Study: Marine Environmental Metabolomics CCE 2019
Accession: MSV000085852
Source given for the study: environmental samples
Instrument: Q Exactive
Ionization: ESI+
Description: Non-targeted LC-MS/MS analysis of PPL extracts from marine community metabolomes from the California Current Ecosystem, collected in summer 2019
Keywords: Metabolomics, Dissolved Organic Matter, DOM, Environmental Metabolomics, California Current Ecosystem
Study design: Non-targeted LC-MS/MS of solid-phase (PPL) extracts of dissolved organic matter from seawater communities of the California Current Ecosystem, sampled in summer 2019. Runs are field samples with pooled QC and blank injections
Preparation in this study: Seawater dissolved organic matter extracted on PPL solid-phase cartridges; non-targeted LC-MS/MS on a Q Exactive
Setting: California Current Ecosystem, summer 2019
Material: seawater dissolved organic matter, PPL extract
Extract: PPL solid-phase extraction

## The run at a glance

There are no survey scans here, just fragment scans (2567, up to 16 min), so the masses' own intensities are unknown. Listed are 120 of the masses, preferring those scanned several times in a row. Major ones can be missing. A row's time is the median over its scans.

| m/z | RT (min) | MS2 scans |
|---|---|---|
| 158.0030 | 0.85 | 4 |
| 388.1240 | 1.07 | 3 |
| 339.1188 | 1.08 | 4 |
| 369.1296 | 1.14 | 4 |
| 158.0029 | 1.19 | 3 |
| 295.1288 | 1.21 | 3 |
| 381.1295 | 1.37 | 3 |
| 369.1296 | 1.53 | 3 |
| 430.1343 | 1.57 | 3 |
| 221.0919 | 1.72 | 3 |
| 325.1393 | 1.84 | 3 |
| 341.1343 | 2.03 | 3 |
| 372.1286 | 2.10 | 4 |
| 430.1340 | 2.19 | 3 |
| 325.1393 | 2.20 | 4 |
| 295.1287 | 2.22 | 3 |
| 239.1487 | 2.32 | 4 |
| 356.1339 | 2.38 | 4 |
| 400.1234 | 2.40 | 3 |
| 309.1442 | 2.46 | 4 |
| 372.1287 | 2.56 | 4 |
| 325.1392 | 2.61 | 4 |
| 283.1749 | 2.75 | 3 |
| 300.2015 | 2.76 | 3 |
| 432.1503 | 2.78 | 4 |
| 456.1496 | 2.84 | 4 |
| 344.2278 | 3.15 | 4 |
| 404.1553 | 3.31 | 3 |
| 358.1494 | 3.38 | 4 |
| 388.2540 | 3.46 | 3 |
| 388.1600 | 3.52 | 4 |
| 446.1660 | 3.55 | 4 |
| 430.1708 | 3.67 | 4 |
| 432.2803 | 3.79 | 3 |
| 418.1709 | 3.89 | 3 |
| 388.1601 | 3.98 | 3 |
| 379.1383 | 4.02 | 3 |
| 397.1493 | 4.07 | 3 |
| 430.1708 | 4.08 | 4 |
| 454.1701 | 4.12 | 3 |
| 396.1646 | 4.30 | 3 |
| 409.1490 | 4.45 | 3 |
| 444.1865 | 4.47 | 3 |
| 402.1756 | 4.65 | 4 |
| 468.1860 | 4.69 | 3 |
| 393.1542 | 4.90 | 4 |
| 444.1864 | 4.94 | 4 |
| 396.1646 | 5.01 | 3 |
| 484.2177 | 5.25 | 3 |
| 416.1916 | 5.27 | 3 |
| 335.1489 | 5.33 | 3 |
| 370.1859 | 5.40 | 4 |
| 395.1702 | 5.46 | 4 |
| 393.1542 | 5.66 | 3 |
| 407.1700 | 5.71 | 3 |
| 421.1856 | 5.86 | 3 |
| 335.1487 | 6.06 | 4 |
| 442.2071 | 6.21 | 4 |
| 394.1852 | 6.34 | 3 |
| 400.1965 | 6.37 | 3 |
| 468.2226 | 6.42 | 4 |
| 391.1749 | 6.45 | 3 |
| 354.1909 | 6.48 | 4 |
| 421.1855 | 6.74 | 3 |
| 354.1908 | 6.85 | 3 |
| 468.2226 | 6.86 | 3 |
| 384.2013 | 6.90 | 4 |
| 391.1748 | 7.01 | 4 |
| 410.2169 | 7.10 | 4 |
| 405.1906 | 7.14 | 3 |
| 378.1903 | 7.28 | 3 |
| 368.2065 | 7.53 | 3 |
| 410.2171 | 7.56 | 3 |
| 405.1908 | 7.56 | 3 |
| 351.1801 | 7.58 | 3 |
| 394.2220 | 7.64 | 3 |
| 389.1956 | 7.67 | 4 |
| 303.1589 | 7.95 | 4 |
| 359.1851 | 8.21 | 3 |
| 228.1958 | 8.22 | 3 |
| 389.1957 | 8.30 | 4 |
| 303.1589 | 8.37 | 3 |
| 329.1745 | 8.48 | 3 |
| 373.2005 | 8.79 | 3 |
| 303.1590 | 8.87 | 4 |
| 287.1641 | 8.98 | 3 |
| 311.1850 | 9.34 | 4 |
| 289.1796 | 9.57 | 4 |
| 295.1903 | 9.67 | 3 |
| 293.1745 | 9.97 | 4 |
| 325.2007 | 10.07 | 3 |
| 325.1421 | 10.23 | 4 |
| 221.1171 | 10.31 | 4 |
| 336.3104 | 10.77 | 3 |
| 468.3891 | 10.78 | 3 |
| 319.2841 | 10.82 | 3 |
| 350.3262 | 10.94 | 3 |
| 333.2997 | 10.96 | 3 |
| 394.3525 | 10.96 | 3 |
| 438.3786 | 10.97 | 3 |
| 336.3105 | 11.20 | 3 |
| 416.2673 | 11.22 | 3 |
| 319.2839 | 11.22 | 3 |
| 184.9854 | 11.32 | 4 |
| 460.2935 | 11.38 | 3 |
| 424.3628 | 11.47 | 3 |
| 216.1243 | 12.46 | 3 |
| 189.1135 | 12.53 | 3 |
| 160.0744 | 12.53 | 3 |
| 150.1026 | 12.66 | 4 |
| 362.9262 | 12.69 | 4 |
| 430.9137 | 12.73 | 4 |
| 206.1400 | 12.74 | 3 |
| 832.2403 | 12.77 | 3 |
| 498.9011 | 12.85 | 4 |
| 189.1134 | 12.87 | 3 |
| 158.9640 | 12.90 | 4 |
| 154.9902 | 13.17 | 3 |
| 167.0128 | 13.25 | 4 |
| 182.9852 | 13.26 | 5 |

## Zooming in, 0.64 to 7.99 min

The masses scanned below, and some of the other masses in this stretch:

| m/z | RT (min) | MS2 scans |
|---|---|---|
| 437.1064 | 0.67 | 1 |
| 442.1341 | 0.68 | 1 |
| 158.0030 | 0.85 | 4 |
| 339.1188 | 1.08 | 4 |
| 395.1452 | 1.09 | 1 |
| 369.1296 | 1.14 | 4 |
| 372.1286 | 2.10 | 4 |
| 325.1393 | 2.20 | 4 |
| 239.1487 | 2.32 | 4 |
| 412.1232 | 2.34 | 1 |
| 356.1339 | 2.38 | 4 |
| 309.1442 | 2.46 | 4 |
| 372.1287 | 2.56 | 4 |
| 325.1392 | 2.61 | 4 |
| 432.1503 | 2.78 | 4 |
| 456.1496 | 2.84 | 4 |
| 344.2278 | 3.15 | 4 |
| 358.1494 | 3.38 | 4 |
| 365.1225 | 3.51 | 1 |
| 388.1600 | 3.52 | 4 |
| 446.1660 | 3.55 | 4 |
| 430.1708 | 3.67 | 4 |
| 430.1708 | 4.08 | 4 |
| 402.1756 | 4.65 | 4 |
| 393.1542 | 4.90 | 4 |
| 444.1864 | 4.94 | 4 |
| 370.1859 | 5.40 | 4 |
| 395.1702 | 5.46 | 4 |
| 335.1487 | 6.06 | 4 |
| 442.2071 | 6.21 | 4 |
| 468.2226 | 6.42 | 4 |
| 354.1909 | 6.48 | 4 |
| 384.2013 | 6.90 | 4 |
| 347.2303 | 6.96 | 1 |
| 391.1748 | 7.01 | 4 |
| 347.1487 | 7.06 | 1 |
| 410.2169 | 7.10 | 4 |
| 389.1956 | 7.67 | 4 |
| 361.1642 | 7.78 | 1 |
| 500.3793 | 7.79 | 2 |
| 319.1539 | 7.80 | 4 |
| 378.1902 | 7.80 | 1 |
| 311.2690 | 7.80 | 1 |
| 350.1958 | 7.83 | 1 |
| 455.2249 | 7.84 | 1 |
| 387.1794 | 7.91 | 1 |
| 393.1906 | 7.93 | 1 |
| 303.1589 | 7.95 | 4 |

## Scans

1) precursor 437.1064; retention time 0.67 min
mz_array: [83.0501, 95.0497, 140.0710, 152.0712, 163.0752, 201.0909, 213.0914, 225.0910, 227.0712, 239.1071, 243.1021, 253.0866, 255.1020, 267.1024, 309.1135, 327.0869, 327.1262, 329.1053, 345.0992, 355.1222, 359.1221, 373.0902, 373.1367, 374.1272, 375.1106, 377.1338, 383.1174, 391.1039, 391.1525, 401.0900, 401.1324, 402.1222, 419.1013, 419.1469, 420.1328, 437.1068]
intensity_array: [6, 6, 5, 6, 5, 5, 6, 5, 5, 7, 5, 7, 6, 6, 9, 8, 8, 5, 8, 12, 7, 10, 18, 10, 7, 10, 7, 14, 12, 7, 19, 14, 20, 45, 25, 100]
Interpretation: Tentative composition C18H22NaO11+. This ion alone may not settle the call.

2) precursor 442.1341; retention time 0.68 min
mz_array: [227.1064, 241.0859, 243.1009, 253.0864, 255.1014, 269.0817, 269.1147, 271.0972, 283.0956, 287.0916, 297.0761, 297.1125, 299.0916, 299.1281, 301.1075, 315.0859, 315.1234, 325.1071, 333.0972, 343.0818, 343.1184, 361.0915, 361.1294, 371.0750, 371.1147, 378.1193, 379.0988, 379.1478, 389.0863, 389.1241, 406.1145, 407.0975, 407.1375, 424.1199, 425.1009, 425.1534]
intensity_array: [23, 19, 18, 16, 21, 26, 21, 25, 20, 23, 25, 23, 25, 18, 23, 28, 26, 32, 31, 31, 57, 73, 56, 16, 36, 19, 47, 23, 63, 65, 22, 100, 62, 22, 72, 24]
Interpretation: Precursor loses H2O + NH3 to 407.0975, 2 H2O to 406.1145, CH2O2 + H2O to 378.1193.

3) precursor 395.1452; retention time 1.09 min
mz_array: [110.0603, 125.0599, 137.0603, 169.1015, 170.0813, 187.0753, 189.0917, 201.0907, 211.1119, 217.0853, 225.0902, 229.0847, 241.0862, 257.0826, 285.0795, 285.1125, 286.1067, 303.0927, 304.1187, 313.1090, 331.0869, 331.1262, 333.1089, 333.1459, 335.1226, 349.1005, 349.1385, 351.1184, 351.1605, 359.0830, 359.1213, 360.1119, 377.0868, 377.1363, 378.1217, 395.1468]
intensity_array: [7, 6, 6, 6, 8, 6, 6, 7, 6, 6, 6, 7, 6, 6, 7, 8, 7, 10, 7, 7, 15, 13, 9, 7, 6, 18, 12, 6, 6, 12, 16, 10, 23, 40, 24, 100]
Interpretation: Precursor loses H2O to 377.1363. Fragments with one fitting formula: 170.0813 C8H12NO3+, 169.1015 C13H13+, 137.0603 C8H9O2+, 125.0599 C7H9O2+, 110.0603 C6H8NO+.

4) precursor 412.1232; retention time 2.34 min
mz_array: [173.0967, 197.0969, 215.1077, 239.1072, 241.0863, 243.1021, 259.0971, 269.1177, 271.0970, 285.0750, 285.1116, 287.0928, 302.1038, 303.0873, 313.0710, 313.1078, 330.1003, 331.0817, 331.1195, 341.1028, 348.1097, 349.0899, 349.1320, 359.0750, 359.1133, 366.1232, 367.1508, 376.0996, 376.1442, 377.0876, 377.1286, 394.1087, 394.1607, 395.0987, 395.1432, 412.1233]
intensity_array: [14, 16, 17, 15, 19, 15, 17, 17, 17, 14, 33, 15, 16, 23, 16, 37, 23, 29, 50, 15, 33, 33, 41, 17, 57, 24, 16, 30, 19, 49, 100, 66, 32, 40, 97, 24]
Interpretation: Tentative composition C18H22NO10+. This ion alone may not settle the call.

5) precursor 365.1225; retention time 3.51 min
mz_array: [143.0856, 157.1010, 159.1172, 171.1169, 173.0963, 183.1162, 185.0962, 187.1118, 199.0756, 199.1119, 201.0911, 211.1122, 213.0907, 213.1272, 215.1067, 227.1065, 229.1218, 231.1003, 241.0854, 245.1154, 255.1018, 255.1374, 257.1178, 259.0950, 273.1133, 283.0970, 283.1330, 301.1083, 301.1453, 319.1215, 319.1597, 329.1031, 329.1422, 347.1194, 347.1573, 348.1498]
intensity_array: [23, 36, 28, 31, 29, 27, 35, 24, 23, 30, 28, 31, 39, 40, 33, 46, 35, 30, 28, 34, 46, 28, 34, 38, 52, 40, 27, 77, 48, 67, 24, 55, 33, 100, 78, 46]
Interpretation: Precursor loses 2 H2O to 329.1031, CH2O2 + H2O to 301.1083. Fragments with one fitting formula: 171.1169 C13H15+, 159.1172 C12H15+, 143.0856 C11H11+.

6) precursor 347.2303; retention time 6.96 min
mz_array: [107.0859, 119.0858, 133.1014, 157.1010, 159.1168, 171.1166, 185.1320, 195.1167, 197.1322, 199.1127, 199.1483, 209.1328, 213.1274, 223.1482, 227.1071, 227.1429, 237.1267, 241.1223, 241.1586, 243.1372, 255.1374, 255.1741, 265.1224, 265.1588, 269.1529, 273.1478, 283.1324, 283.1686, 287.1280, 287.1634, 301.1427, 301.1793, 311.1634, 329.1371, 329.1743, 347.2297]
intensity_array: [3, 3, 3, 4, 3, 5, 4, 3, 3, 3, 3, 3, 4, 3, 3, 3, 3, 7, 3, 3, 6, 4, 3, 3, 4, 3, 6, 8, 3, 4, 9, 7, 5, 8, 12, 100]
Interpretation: Fragments with one fitting formula: 133.1014 C10H13+, 119.0858 C9H11+, 107.0859 C8H11+.

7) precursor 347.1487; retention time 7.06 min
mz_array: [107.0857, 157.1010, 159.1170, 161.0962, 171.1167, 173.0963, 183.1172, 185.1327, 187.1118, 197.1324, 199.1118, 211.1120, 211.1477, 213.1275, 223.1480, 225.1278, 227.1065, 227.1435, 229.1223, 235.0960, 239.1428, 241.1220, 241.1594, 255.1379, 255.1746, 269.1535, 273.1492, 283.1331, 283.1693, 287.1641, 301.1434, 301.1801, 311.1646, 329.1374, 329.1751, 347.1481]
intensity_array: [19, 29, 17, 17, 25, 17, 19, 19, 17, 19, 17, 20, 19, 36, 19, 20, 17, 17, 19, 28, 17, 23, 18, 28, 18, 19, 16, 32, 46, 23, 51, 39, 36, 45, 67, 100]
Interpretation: Likely formula C19H22O6 ([M+H]+, ion C19H23O6+). Estimated probability 0.92.
Peak assignments:
  m/z 107.0857 C8H11+
  m/z 159.1170 C12H15+ (C7H8O6 lost)
  m/z 161.0962 C11H13O+ (C8H10O5 lost)
  m/z 171.1167 C13H15+ (C6H8O6 lost)
  m/z 173.0963 C12H13O+ (C7H10O5 lost)
  m/z 183.1172 C14H15+ (C5H8O6 lost)
  m/z 185.1327 C14H17+ (C5H6O6 lost)
  m/z 187.1118 C13H15O+ (C6H8O5 lost)
  m/z 197.1324 C15H17+ (C4H6O6 lost)
  m/z 199.1118 C14H15O+ (C5H8O5 lost)
  m/z 211.1120 C15H15O+ (C4H8O5 lost)
  m/z 213.1275 C15H17O+ (C4H6O5 lost)
  m/z 223.1480 C17H19+ (C2H4O6 lost)
  m/z 225.1278 C16H17O+ (C3H6O5 lost)
  m/z 227.1065 C15H15O2+ (C4H8O4 lost)
  m/z 227.1435 C16H19O+ (C3H4O5 lost)
  m/z 229.1223 C15H17O2+ (C4H6O4 lost)
  m/z 239.1428 C17H19O+ (C2H4O5 lost)
  m/z 241.1220 C16H17O2+ (C3H6O4 lost)
  m/z 241.1594 C17H21O+ (C2H2O5 lost)
  m/z 255.1379 C17H19O2+ (C2H4O4 lost)
  m/z 269.1535 C18H21O2+ (CH2O4 lost)
  m/z 273.1492 C17H21O3+ (C2H2O3 lost)
  m/z 283.1331 C18H19O3+ (CH2O2 + H2O lost)
  m/z 301.1434 C18H21O4+ (CH2O2 lost)
  m/z 347.1481 C19H23O6+ precursor

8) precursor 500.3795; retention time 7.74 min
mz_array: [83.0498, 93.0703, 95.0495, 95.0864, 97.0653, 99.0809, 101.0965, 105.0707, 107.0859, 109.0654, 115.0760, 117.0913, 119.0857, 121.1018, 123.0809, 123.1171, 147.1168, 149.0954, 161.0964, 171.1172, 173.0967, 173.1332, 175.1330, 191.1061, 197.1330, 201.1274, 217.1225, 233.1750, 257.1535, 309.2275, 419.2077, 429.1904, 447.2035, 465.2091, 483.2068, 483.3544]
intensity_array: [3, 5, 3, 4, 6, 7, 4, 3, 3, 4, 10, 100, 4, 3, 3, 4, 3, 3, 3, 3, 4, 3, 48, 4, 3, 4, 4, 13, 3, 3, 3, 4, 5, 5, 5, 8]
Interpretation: [M+NH4]+ of C24H50O9, probably PPG (8), CC(O)COC(C)COC(C)COC(C)COC(C)COC(C)COC(C)COC(C)CO. Estimated probability 0.73. Class: Organooxygen compounds.
Peak assignments:
  m/z 93.0703 C7H9+
  m/z 97.0653 C6H9O+
  m/z 99.0809 C6H11O+
  m/z 101.0965 C6H13O+
  m/z 115.0760 C6H11O2+
  m/z 117.0913 C6H13O2+
  m/z 119.0857 C9H11+
  m/z 175.1330 C9H19O3+
  m/z 217.1225 C14H17O2+
  m/z 233.1750 C12H25O4+
  m/z 483.3544 C24H51O9+ (NH3 lost)
Structure candidates for C24H50O9 [M+NH4]+, most likely first:
  PPG (8), CC(O)COC(C)COC(C)COC(C)COC(C)COC(C)COC(C)COC(C)CO (73%)
  OCCCOCCCOCCCOCCCOCCCOCCCOCCCOCCCO (5%)
  CC(O)COC(C)COC(C)COC(C)COCC(C)OCC(C)OCC(C)OCC(C)O (4%)
  not listed (18%)

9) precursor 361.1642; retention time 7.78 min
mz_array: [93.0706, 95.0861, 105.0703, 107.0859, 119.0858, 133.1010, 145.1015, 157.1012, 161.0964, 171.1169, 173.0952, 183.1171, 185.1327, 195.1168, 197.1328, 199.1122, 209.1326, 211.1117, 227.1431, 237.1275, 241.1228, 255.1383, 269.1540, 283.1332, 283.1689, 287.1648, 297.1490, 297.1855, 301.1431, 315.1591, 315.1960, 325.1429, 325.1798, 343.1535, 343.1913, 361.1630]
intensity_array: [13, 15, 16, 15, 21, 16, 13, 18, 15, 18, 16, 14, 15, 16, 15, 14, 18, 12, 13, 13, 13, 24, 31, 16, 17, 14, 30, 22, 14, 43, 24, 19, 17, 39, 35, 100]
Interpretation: Precursor loses CH2O2 to 315.1591, C2H4O2 to 301.1431, CH2O2 + H2O to 297.1490, C6H8O6 to 185.1327. Fragments with one fitting formula: 171.1169 C13H15+, 145.1015 C11H13+, 119.0858 C9H11+, 107.0859 C8H11+, 105.0703 C8H9+, 95.0861 C7H11+, 93.0706 C7H9+.

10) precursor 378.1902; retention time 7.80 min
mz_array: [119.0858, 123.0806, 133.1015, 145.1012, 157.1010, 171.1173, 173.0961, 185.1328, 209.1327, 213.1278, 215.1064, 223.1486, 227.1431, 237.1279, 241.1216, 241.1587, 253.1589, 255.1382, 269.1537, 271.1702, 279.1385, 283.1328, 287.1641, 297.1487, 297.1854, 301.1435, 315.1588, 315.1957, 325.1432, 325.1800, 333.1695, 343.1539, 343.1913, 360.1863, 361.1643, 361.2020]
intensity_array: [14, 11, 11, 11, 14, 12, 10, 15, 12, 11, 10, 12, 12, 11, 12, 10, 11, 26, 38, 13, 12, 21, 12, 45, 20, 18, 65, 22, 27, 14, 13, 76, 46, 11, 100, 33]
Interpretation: Likely formula C20H24O6 ([M+NH4]+, ion C20H28NO6+). Estimated probability 0.98.
Peak assignments:
  m/z 119.0858 C9H11+
  m/z 123.0806 C8H11O+
  m/z 133.1015 C10H13+
  m/z 145.1012 C11H13+
  m/z 171.1173 C13H15+
  m/z 173.0961 C12H13O+
  m/z 185.1328 C14H17+ (C6H11NO6 lost)
  m/z 209.1327 C16H17+ (C4H11NO6 lost)
  m/z 213.1278 C15H17O+ (C5H11NO5 lost)
  m/z 215.1064 C14H15O2+ (C6H13NO4 lost)
  m/z 223.1486 C17H19+ (C3H9NO6 lost)
  m/z 227.1431 C16H19O+ (C4H9NO5 lost)
  m/z 237.1279 C17H17O+
  m/z 241.1587 C17H21O+ (C3H7NO5 lost)
  m/z 253.1589 C18H21O+ (C2H7NO5 lost)
  m/z 255.1382 C17H19O2+ (C3H9NO4 lost)
  m/z 269.1537 C18H21O2+ (C2H7NO4 lost)
  m/z 271.1702 C18H23O2+ (C2H5NO4 lost)
  m/z 279.1385 C19H19O2+
  m/z 283.1328 C18H19O3+
  m/z 287.1641 C18H23O3+ (C2H5NO3 lost)
  m/z 297.1487 C19H21O3+
  m/z 301.1435 C18H21O4+ (C2H7NO2 lost)
  m/z 343.1539 C20H23O5+ (H2O + NH3 lost)

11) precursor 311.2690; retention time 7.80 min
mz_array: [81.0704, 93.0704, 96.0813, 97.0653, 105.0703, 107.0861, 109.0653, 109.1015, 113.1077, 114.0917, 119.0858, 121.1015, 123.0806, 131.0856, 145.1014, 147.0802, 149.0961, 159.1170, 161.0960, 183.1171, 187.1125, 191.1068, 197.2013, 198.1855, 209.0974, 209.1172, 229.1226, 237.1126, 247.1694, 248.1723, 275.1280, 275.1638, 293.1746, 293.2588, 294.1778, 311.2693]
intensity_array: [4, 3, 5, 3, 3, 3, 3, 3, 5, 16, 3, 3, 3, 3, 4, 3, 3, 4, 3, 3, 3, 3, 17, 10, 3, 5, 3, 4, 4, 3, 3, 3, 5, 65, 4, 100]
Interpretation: Tentative composition C18H35N2O2+. Estimated probability 0.80.
Peak assignments:
  m/z 81.0704 C6H9+
  m/z 93.0704 C7H9+
  m/z 96.0813 C6H10N+
  m/z 97.0653 C6H9O+
  m/z 105.0703 C8H9+
  m/z 107.0861 C8H11+
  m/z 109.0653 C7H9O+
  m/z 109.1015 C8H13+
  m/z 113.1077 C6H13N2+ (C12H22O2 lost)
  m/z 114.0917 C6H12NO+ (C12H23NO lost)
  m/z 119.0858 C9H11+
  m/z 121.1015 C9H13+ (C9H22N2O2 lost)
  m/z 123.0806 C8H11O+ (C10H24N2O lost)
  m/z 131.0856 C10H11+
  m/z 145.1014 C11H13+
  m/z 147.0802 C10H11O+
  m/z 149.0961 C10H13O+
  m/z 159.1170 C12H15+
  m/z 161.0960 C11H13O+
  m/z 197.2013 C12H25N2+ (C6H10O2 lost)
  m/z 198.1855 C12H24NO+ (C6H11NO lost)
  m/z 293.2588 C18H33N2O+ (H2O lost)
  m/z 311.2693 C18H35N2O2+ precursor

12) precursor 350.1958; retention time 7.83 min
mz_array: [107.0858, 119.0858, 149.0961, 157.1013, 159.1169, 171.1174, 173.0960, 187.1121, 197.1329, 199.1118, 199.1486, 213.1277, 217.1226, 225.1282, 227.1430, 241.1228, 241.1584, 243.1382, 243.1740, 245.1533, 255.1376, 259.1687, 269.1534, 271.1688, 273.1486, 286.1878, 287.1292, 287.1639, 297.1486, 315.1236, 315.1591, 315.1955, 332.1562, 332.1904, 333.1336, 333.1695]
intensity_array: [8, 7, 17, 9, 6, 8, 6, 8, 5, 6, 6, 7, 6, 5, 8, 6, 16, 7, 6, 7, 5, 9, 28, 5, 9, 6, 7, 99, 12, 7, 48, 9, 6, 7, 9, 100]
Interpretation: Likely formula C19H24O5 ([M+NH4]+, ion C19H28NO5+).

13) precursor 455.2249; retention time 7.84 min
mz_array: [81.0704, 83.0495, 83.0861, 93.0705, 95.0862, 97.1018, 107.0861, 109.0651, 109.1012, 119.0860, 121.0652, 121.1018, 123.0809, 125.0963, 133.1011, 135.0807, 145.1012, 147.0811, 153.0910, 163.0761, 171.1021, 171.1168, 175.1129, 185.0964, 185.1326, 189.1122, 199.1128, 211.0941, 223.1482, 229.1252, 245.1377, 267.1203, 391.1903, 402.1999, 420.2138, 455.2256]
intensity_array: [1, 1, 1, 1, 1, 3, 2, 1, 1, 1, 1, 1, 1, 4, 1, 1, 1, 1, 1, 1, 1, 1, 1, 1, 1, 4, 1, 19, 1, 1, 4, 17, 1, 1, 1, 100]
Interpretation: Tentative composition C21H36NaO9+.
Peak assignments:
  m/z 81.0704 C6H9+
  m/z 83.0495 C5H7O+
  m/z 83.0861 C6H11+
  m/z 93.0705 C7H9+
  m/z 95.0862 C7H11+
  m/z 97.1018 C7H13+
  m/z 107.0861 C8H11+
  m/z 109.0651 C7H9O+
  m/z 109.1012 C8H13+
  m/z 119.0860 C9H11+
  m/z 121.0652 C8H9O+
  m/z 121.1018 C9H13+
  m/z 123.0809 C8H11O+
  m/z 125.0963 C8H13O+
  m/z 133.1011 C10H13+
  m/z 135.0807 C9H11O+
  m/z 145.1012 C11H13+
  m/z 147.0811 C10H11O+
  m/z 153.0910 C9H13O2+
  m/z 163.0761 C10H11O2+
  m/z 171.1021 C9H15O3+
  m/z 171.1168 C13H15+
  m/z 175.1129 C12H15O+
  m/z 185.0964 C13H13O+
  m/z 185.1326 C14H17+
  m/z 189.1122 C9H17O4+
  m/z 199.1128 C14H15O+
  m/z 211.0941 C9H16NaO4+
  m/z 223.1482 C17H19+
  m/z 267.1203 C12H20NaO5+ (C9H16O4 lost)
  m/z 455.2256 C21H36NaO9+ precursor

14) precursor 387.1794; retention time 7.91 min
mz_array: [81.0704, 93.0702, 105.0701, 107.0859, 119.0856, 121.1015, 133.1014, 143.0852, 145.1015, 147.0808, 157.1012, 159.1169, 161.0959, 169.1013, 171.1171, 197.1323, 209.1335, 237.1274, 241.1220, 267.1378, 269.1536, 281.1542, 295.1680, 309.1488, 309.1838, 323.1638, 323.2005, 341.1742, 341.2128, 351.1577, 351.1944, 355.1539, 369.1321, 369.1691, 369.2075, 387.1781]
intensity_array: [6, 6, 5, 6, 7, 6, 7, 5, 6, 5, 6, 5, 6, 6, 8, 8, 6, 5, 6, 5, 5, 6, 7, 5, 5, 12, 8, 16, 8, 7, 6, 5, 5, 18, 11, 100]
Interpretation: Precursor loses H2O to 369.1691, CH2O2 to 341.1742, CH2O2 + H2O to 323.1638, C6H10O4 to 241.1220. Fragments with one fitting formula: 171.1171 C13H15+, 169.1013 C13H13+, 159.1169 C12H15+, 145.1015 C11H13+, 133.1014 C10H13+, 121.1015 C9H13+, 119.0856 C9H11+, 107.0859 C8H11+, 105.0701 C8H9+, 93.0702 C7H9+, 81.0704 C6H9+.

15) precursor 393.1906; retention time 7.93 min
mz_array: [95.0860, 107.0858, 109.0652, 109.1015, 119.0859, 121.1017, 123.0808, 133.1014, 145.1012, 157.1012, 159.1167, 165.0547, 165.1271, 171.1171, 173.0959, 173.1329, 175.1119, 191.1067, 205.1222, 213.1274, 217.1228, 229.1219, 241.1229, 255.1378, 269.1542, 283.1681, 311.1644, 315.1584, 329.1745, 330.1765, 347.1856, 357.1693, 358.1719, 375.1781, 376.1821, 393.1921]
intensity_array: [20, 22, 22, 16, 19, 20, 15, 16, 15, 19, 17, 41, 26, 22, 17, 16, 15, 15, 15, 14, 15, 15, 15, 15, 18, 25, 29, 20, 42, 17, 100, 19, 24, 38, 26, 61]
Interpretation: Likely formula C21H28O7 ([M+H]+, ion C21H29O7+). Estimated probability 0.87.
Peak assignments:
  m/z 95.0860 C7H11+
  m/z 107.0858 C8H11+
  m/z 109.0652 C7H9O+
  m/z 109.1015 C8H13+
  m/z 119.0859 C9H11+
  m/z 121.1017 C9H13+
  m/z 123.0808 C8H11O+
  m/z 133.1014 C10H13+
  m/z 145.1012 C11H13+
  m/z 159.1167 C12H15+
  m/z 165.0547 C9H9O3+
  m/z 165.1271 C11H17O+
  m/z 171.1171 C13H15+
  m/z 173.0959 C12H13O+
  m/z 173.1329 C13H17+
  m/z 175.1119 C12H15O+
  m/z 191.1067 C12H15O2+
  m/z 205.1222 C13H17O2+ (C8H12O5 lost)
  m/z 213.1274 C15H17O+ (C6H12O6 lost)
  m/z 217.1228 C14H17O2+ (C7H12O5 lost)
  m/z 229.1219 C15H17O2+ (C6H12O5 lost)
  m/z 241.1229 C16H17O2+ (C5H12O5 lost)
  m/z 255.1378 C17H19O2+ (C4H10O5 lost)
  m/z 269.1542 C18H21O2+ (C3H8O5 lost)
  m/z 311.1644 C20H23O3+
  m/z 347.1856 C20H27O5+ (CH2O2 lost)
  m/z 393.1921 C21H29O7+ precursor

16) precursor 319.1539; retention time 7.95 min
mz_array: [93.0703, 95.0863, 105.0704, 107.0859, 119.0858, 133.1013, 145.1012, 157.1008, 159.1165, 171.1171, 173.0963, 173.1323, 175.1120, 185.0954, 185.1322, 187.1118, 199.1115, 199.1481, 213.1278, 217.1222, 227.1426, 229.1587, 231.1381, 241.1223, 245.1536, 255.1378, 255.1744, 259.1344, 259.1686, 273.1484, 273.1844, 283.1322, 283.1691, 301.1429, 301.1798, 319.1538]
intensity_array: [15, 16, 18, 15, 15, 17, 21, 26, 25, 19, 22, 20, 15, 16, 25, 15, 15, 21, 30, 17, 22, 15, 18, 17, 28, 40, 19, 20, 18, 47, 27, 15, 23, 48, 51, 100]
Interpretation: Ion formula C18H23O5+; adduct and structure open. Estimated probability 1.00.
Peak assignments:
  m/z 93.0703 C7H9+
  m/z 95.0863 C7H11+
  m/z 105.0704 C8H9+
  m/z 107.0859 C8H11+
  m/z 119.0858 C9H11+
  m/z 133.1013 C10H13+ (C8H10O5 lost)
  m/z 145.1012 C11H13+ (C7H10O5 lost)
  m/z 159.1165 C12H15+ (C6H8O5 lost)
  m/z 171.1171 C13H15+ (C5H8O5 lost)
  m/z 173.0963 C12H13O+ (C6H10O4 lost)
  m/z 173.1323 C13H17+ (C5H6O5 lost)
  m/z 175.1120 C12H15O+ (C6H8O4 lost)
  m/z 185.1322 C14H17+ (C4H6O5 lost)
  m/z 187.1118 C13H15O+ (C5H8O4 lost)
  m/z 199.1115 C14H15O+ (C4H8O4 lost)
  m/z 199.1481 C15H19+ (C3H4O5 lost)
  m/z 213.1278 C15H17O+ (C3H6O4 lost)
  m/z 217.1222 C14H17O2+ (C4H6O3 lost)
  m/z 229.1587 C16H21O+ (C2H2O4 lost)
  m/z 231.1381 C15H19O2+ (C3H4O3 lost)
  m/z 241.1223 C16H17O2+ (C2H6O3 lost)
  m/z 245.1536 C16H21O2+ (C2H2O3 lost)
  m/z 255.1378 C17H19O2+ (CH2O2 + H2O lost)
  m/z 259.1344 C16H19O3+ (C2H4O2 lost)
  m/z 273.1484 C17H21O3+ (CH2O2 lost)
  m/z 319.1538 C18H23O5+ precursor

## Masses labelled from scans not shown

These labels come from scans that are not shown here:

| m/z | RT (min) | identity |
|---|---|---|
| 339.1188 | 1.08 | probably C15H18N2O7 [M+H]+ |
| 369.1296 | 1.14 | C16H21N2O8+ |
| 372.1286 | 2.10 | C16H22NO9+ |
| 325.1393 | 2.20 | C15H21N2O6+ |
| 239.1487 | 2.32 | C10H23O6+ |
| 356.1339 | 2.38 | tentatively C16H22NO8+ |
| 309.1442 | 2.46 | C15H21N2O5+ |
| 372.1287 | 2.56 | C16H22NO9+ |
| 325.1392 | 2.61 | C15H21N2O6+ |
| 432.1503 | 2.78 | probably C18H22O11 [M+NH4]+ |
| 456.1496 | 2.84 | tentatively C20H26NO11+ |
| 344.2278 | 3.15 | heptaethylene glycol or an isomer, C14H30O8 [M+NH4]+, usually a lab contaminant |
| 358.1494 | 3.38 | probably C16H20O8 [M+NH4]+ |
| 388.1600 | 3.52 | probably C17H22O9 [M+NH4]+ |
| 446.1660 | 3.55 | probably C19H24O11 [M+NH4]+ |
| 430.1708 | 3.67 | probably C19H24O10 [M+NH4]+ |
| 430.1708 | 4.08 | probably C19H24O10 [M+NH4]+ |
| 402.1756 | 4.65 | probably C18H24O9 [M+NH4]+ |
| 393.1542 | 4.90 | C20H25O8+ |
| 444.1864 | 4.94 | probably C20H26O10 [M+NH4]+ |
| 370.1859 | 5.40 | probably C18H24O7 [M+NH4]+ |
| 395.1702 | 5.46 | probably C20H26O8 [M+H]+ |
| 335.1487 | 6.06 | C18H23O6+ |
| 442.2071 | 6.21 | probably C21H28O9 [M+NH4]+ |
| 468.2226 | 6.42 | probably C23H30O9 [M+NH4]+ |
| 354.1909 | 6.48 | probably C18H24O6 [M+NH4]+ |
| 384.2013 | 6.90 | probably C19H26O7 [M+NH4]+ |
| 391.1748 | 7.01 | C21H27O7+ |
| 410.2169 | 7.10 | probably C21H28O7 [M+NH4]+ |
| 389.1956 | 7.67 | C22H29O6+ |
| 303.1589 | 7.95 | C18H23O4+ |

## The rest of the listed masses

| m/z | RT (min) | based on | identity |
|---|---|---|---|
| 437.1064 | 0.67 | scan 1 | tentatively C18H22NaO11+ |
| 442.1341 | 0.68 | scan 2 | no label |
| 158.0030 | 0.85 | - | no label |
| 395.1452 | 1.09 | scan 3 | no label |
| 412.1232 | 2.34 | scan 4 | tentatively C18H22NO10+ |
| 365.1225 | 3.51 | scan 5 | no label |
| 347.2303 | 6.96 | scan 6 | no label |
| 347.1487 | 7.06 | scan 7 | probably C19H22O6 [M+H]+ |
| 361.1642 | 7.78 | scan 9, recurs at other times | no label (perhaps background, or a peak's tail) |
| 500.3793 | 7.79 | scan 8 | likely PPG (8), C24H50O9 [M+NH4]+, usually a lab contaminant |
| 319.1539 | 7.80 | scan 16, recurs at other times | C18H23O5+ (perhaps background, or a peak's tail) |
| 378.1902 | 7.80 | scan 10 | probably C20H24O6 [M+NH4]+ |
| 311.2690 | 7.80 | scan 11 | tentatively C18H35N2O2+ |
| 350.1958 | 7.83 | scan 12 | probably C19H24O5 [M+NH4]+ |
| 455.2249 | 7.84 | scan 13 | tentatively C21H36NaO9+ |
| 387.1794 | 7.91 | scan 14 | no label |
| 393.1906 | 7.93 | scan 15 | probably C21H28O7 [M+H]+ |